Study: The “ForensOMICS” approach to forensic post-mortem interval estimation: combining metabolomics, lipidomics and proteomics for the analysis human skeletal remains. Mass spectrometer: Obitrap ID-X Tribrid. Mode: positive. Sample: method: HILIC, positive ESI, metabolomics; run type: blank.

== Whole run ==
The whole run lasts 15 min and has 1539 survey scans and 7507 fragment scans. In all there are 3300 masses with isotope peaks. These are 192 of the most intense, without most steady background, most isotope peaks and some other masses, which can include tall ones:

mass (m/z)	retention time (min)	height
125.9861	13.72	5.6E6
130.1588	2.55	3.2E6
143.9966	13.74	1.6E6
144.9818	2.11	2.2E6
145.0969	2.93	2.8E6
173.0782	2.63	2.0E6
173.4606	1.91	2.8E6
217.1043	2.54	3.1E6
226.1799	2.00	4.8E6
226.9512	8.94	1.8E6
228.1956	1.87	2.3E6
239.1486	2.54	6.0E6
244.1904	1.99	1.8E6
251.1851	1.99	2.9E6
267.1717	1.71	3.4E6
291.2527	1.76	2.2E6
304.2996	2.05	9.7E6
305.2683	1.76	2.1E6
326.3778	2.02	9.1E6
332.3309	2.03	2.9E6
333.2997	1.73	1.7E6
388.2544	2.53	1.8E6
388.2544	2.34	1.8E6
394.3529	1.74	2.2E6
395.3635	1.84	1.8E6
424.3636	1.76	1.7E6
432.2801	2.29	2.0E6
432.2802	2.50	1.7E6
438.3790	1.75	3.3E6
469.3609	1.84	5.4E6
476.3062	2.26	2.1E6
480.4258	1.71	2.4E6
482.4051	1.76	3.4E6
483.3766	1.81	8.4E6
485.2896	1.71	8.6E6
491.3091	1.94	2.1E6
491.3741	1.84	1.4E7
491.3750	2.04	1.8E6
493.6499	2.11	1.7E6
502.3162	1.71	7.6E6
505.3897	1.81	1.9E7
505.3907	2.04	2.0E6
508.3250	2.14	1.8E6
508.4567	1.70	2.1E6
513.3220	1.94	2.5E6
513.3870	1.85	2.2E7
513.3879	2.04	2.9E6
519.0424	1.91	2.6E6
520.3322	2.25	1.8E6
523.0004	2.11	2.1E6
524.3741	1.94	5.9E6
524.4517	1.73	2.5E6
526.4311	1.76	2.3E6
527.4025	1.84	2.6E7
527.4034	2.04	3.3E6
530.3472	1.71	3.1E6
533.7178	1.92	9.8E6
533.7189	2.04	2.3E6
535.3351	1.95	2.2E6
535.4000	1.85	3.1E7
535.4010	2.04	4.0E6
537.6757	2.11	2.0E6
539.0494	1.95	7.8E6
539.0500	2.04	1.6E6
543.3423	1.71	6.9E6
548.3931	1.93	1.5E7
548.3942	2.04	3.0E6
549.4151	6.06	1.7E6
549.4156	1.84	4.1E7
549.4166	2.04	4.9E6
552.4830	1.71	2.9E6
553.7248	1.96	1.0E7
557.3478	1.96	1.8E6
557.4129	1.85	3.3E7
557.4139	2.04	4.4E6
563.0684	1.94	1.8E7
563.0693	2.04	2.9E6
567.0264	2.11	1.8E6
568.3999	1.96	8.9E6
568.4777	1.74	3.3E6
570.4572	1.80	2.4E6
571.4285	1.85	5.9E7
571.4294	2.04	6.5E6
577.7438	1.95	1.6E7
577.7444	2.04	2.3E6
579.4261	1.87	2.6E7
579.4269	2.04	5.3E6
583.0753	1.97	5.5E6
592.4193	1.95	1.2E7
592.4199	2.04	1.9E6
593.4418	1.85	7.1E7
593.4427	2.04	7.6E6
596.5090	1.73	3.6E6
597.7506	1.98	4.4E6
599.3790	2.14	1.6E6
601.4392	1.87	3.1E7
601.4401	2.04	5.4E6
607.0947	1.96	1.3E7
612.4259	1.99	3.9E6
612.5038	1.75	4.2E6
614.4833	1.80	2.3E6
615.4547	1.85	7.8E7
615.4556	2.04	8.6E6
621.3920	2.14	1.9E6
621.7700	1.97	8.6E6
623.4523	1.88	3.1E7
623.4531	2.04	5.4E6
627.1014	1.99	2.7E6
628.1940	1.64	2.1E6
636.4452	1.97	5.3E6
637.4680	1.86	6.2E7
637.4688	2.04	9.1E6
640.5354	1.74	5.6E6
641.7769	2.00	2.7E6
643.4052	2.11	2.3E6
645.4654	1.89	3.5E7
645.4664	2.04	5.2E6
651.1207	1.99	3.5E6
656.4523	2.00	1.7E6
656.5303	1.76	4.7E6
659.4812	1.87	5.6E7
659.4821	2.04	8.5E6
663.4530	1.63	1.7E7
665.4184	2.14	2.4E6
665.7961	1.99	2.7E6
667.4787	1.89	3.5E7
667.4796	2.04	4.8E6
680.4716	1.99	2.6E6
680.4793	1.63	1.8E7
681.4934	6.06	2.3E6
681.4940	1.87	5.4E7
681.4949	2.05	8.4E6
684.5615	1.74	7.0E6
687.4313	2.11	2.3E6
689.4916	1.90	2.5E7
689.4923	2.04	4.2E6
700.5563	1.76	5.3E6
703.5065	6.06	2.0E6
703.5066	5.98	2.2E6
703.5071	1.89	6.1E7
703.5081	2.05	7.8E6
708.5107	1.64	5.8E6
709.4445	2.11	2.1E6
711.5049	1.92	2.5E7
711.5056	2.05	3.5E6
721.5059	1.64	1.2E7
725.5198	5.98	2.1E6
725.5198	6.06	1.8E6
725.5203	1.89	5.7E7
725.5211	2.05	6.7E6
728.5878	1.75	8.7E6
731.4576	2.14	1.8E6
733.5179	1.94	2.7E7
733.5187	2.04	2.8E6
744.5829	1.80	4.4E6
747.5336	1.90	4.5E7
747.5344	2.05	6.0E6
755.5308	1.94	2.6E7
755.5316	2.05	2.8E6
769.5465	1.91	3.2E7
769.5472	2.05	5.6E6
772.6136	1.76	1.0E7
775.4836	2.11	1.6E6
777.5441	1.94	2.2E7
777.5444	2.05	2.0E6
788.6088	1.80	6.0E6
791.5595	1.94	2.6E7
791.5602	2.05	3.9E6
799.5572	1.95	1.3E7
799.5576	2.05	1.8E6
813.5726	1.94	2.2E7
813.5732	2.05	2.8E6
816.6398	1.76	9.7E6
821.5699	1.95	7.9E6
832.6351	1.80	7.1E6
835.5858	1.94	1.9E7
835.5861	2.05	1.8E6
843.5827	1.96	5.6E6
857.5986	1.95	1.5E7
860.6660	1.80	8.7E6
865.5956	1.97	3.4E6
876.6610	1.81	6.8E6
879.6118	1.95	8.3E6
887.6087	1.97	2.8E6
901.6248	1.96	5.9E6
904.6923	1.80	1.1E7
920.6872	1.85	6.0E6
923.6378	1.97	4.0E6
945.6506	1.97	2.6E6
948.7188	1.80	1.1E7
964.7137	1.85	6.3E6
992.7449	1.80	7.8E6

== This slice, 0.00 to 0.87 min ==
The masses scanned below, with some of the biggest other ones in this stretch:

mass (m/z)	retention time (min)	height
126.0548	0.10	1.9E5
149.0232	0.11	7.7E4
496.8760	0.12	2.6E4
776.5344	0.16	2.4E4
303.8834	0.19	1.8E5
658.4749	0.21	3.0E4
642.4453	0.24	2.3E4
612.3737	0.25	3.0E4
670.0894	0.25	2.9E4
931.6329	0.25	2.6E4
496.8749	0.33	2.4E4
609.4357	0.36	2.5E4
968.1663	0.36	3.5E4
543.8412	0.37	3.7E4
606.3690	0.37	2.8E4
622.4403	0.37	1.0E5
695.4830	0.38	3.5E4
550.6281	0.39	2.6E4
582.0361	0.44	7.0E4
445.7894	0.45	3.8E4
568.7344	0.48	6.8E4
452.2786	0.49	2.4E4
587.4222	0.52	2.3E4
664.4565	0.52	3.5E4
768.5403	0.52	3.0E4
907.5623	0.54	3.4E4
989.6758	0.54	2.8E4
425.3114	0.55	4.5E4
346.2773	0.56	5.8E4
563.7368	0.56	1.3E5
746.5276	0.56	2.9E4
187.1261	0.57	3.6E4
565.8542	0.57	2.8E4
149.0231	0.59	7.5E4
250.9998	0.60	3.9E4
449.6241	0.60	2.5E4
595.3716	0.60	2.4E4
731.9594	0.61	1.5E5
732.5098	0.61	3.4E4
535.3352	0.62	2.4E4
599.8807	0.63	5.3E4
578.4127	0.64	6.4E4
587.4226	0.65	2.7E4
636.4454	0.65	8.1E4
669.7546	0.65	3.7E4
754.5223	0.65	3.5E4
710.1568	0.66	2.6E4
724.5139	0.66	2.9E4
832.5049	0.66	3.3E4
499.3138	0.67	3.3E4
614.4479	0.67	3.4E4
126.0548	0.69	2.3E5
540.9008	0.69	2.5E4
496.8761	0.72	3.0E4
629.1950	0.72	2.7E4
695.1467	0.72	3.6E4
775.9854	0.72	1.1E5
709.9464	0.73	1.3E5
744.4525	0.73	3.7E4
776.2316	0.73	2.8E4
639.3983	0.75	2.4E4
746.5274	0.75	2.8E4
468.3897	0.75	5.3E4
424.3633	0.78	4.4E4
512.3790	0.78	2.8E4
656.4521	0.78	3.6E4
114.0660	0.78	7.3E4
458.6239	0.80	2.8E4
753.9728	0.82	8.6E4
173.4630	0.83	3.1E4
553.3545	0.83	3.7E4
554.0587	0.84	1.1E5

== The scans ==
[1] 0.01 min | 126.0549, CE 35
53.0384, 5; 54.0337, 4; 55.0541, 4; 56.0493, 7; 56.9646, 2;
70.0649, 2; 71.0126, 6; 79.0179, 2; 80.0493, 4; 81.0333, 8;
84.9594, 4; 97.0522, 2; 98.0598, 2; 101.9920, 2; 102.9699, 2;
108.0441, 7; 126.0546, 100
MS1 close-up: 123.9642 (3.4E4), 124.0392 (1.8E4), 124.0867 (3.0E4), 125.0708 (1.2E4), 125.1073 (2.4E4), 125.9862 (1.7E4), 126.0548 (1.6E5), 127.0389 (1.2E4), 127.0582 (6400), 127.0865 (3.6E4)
The ion is C6H8NO2+. (p = 1.00)

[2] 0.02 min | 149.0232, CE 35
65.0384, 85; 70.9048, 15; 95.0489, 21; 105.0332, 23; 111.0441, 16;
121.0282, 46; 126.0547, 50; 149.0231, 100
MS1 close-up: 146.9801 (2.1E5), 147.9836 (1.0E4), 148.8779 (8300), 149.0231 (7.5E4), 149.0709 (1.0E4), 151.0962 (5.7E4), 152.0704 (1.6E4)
The ion is C8H5O3+. (p = 1.00)

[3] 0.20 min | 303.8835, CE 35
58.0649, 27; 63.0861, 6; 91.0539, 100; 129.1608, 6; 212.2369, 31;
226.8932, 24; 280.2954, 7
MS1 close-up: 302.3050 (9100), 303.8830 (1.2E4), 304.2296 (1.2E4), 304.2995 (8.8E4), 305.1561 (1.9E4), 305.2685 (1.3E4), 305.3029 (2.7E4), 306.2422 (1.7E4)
Not annotated. The spectrum may be mixed.

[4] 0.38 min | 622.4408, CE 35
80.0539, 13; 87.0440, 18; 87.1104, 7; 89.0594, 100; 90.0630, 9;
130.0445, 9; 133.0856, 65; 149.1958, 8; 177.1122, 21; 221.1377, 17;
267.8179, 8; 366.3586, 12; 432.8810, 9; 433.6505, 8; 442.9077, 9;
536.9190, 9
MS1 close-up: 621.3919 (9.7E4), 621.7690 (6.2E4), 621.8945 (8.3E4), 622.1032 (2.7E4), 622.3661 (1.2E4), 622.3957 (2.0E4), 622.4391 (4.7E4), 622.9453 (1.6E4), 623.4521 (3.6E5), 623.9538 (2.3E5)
Ion formula probably C32H62NO10+. What was isolated is the M+2 isotope of that ion. (p = 0.65) The spectrum may be mixed.

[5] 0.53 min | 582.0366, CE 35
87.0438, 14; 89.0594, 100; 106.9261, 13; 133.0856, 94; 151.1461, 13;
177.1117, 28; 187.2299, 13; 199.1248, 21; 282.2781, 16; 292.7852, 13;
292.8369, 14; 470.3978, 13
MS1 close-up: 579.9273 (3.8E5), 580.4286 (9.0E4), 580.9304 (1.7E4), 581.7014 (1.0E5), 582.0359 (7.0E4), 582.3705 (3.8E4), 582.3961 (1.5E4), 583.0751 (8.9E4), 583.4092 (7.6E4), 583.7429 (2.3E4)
No confident match or formula. The spectrum may be mixed.

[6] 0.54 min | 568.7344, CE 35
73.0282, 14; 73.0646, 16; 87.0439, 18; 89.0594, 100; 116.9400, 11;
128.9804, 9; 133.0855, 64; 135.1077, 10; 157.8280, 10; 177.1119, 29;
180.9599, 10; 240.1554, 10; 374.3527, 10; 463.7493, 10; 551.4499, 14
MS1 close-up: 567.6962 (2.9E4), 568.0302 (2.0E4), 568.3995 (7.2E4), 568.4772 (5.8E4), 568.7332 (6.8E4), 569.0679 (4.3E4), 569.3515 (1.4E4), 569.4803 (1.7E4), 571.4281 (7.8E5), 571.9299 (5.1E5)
No confident match or formula. The spectrum may be mixed.

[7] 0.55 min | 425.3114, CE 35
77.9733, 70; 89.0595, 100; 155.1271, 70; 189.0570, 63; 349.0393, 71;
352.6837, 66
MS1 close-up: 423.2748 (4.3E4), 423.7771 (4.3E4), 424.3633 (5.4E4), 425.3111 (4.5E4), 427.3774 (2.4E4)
Ion formula probably C21H45O8+. A better scan would help confirm this. Some main peaks are unassigned, so the spectrum may be mixed.

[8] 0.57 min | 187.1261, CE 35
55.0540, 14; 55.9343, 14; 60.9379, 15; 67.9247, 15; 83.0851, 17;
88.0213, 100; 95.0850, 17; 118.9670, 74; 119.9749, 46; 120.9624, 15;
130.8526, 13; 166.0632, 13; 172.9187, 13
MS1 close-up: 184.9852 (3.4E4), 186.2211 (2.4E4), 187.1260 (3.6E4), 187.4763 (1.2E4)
The ion is C9H19N2S+. A better scan would help confirm this. Some main peaks are unassigned, so the spectrum may be mixed.

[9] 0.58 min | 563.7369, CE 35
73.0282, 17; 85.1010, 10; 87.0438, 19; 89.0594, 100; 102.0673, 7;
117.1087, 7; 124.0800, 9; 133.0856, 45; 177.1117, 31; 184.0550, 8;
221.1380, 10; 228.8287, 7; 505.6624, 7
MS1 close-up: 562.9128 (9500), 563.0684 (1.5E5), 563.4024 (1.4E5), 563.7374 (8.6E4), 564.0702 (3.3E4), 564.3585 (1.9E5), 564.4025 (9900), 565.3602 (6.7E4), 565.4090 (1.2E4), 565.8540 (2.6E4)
Unassigned. The spectrum may be mixed.

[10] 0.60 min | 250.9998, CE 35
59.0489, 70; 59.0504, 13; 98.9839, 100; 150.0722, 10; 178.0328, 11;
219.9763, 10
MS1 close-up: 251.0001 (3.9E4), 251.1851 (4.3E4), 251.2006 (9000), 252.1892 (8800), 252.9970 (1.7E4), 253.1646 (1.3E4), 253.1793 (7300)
Ion formula probably C6H14Cl2O4P+. (p = 0.54) The spectrum may be mixed.
Possible structures for C6H13Cl2O4P [M+H]+ (probability): Bis-(1-chloro-2-propyl) phosphate, CC(CCl)OP(=O)(O)OC(C)CCl: 24%; something else: 76%

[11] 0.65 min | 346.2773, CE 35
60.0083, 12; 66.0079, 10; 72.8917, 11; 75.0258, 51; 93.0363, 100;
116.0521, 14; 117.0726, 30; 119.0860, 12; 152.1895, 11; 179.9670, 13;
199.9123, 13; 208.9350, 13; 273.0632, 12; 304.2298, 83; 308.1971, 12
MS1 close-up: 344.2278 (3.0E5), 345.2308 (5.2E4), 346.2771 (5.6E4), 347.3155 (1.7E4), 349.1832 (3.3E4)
Neutral losses: C3H6 to 304.2298. Candidate ion formulas, none certain: C19H40NO2S+ 0.08.

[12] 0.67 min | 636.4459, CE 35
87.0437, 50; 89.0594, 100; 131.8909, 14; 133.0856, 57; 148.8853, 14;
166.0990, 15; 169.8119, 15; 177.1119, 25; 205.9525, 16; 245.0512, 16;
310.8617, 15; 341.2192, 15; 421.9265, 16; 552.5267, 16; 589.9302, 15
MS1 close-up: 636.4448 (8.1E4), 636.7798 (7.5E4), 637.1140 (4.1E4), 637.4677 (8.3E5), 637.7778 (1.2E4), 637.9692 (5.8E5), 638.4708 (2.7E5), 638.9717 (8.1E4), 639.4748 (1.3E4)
Candidate ion formulas, none certain: C36H62NO8+ 0.20; C33H66NO8S+ 0.08.

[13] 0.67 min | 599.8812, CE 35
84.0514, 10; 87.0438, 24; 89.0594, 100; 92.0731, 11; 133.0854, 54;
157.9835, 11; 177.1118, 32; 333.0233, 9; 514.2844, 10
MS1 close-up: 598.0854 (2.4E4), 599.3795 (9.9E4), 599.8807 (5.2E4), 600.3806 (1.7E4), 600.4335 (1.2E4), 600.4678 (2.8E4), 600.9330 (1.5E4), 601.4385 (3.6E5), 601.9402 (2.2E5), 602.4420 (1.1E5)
Unknown. The spectrum may be mixed.

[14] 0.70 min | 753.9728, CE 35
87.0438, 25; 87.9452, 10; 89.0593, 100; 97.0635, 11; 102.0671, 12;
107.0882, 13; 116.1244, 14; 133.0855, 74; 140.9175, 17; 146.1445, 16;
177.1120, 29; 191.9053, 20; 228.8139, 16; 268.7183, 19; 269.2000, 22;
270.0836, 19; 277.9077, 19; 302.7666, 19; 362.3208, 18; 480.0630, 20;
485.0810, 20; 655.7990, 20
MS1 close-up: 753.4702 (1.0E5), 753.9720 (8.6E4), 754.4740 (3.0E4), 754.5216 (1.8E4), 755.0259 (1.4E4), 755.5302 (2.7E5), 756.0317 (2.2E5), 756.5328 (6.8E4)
No confident match or formula. The spectrum may be mixed.

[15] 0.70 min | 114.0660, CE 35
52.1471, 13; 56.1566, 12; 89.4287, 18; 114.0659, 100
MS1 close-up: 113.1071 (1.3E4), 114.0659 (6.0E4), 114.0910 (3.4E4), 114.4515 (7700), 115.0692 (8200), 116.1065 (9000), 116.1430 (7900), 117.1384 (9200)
The ion is C4H8N3O+. A better scan would help confirm this.

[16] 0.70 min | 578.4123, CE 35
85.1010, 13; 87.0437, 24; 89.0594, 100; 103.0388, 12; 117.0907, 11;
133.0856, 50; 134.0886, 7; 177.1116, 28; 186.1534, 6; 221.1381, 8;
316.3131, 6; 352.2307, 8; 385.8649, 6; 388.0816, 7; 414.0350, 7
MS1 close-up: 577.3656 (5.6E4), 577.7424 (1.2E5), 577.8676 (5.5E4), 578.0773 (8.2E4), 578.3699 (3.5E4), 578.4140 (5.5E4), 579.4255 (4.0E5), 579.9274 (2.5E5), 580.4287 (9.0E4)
Candidate ion formulas, none certain: C30H61NO7P+ 0.11. The spectrum may be mixed.

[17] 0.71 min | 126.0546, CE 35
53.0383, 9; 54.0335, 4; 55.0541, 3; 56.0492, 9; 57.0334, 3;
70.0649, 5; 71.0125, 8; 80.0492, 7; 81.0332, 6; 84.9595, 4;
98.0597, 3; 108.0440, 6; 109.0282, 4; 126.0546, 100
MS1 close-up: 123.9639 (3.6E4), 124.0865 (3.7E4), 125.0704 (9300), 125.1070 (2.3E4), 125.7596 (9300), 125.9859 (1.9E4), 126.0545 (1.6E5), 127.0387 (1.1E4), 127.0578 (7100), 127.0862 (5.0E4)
The ion is C6H8NO2+. (p = 1.00)

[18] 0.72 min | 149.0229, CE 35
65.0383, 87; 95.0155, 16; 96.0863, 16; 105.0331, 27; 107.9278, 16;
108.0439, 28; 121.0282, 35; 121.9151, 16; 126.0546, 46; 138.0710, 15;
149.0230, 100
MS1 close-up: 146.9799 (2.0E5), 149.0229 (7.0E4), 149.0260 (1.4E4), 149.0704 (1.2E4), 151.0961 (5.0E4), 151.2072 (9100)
Neutral losses: CO to 121.0282, CO2 to 105.0331. The ion is C8H5O3+.

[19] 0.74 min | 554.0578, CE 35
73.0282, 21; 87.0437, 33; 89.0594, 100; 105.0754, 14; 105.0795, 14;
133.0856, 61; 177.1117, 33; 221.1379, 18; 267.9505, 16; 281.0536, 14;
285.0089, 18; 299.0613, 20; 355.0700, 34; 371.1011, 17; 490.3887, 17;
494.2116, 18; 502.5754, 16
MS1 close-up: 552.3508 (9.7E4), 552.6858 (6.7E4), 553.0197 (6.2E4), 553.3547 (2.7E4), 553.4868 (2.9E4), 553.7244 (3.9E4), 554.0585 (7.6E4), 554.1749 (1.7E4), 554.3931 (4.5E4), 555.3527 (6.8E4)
No confident match or formula. The spectrum may be mixed.

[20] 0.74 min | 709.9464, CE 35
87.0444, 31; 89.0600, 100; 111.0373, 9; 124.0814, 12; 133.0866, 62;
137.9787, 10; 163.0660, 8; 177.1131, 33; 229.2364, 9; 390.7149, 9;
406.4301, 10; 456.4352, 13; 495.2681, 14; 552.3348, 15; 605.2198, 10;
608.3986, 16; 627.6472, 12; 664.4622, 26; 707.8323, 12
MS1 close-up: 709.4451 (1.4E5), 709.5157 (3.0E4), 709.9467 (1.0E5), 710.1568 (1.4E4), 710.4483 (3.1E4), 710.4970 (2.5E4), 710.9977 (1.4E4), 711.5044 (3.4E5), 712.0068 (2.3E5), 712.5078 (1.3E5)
Unknown. The spectrum may be mixed.

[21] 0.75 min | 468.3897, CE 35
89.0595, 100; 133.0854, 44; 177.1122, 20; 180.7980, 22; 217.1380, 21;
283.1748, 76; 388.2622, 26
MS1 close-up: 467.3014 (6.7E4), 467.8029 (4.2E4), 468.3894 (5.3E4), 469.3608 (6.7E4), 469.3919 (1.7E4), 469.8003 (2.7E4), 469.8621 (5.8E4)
Ion C24H54NO7+, likely [M+NH4]+ of C24H50O7; structure open. (p = 0.76). Likely class: Organooxygen compounds.
Possible structures for C24H50O7 [M+NH4]+ (probability): Hexaethylene glycol monododecyl ether, CCCCCCCCCCCCOCCOCCOCCOCCOCCOCCO: 14%; CCCCCCCCCCC(C)OCCOCCOCCOCCOCCOCCO (in silico): 10%; CC(C)CC(C)CC(CC(C)C)OCCOCCOCCOCCOCCOCCO: 5%; something else: 71%

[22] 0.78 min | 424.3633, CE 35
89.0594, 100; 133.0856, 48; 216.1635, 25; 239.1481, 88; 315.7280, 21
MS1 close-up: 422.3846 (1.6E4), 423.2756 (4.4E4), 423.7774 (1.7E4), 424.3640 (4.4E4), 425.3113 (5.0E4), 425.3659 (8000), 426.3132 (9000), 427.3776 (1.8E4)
[M+NH4]+ of C22H46O6; probably Laureth-5, CCCCCCCCCCCCOCCOCCOCCOCCOCCO or a near isomer. (p = 0.75). Likely class: Organooxygen compounds.
Possible structures for C22H46O6 [M+NH4]+ (probability): Laureth-5, CCCCCCCCCCCCOCCOCCOCCOCCOCCO: 42%; CCCCCCCCCCC(C)OCCOCCOCCOCCOCCO: 6%; CCCCCCCCC(C)CCOCCOCCOCCOCCOCCO: 4%; something else: 48%

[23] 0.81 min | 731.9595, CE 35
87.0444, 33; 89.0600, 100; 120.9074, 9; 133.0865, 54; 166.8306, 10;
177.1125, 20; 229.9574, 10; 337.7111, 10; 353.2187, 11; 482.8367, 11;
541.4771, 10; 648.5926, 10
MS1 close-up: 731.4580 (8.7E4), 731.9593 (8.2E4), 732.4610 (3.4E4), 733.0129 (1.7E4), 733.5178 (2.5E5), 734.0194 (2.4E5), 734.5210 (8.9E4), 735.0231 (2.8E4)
No confident match or formula. The spectrum may be mixed.

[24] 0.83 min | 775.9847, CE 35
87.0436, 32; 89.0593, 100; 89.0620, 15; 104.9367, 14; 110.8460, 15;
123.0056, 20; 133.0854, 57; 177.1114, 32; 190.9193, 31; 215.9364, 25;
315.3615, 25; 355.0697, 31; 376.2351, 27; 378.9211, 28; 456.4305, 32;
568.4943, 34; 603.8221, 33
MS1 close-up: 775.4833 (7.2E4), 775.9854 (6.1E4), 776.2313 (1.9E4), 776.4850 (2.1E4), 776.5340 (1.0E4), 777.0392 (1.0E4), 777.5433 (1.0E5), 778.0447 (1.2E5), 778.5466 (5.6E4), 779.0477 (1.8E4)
No annotation. The spectrum may be mixed.

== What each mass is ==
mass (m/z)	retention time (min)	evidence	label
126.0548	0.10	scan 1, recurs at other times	C6H8NO2+ (perhaps background, or a peak's tail)
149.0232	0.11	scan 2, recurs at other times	C8H5O3+ (perhaps background, or a peak's tail)
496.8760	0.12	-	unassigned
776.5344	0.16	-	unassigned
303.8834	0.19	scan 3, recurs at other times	unassigned (perhaps background, or a peak's tail)
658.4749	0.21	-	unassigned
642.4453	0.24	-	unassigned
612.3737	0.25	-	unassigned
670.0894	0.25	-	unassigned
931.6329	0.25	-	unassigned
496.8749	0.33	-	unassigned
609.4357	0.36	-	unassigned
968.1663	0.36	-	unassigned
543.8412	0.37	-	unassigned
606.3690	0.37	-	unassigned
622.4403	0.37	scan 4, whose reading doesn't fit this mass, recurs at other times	unassigned (perhaps background, or a peak's tail)
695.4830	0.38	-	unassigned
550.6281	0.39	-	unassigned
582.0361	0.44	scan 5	unassigned
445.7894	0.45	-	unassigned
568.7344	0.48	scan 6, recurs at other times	unassigned (perhaps background, or a peak's tail)
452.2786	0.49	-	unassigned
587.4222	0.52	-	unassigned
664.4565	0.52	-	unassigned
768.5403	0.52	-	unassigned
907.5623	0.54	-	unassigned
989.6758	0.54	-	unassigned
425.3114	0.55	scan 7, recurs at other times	tentatively C21H45O8+ (the spectrum may be mixed) (perhaps background, or a peak's tail)
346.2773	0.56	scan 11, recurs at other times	unassigned (perhaps background, or a peak's tail)
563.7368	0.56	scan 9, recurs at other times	unassigned (perhaps background, or a peak's tail)
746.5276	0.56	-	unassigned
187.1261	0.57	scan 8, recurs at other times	probably C9H19N2S+ (the spectrum may be mixed) (perhaps background, or a peak's tail)
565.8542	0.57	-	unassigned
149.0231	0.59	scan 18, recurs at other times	probably C8H5O3+ (perhaps background, or a peak's tail)
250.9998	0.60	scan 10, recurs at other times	tentatively C6H14Cl2O4P+ (the spectrum may be mixed) (perhaps background, or a peak's tail)
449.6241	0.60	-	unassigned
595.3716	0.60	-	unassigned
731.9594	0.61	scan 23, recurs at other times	unassigned (perhaps background, or a peak's tail)
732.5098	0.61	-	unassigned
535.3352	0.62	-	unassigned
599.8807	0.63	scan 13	unassigned
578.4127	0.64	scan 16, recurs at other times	unassigned (perhaps background, or a peak's tail)
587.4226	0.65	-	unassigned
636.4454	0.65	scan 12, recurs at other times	unassigned (perhaps background, or a peak's tail)
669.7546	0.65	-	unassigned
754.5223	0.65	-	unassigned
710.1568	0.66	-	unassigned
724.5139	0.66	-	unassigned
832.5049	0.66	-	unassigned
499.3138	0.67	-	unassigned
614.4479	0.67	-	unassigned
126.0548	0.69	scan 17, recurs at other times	C6H8NO2+ (perhaps background, or a peak's tail)
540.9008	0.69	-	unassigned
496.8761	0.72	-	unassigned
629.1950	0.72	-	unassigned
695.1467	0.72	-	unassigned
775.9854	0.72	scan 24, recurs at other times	unassigned (perhaps background, or a peak's tail)
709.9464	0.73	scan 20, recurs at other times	unassigned (perhaps background, or a peak's tail)
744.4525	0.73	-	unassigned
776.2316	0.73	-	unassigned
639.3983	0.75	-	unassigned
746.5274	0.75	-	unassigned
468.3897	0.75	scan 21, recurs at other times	probably C24H50O7 [M+NH4]+ (perhaps background, or a peak's tail)
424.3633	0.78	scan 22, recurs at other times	likely Laureth-5 or an isomer, C22H46O6 [M+NH4]+, usually a lab contaminant (perhaps background, or a peak's tail)
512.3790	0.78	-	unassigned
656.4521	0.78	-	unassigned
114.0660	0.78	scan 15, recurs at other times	probably C4H8N3O+ (perhaps background, or a peak's tail)
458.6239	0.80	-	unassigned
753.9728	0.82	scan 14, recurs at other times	unassigned (perhaps background, or a peak's tail)
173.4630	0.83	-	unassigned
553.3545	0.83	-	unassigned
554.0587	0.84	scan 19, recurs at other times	unassigned (perhaps background, or a peak's tail)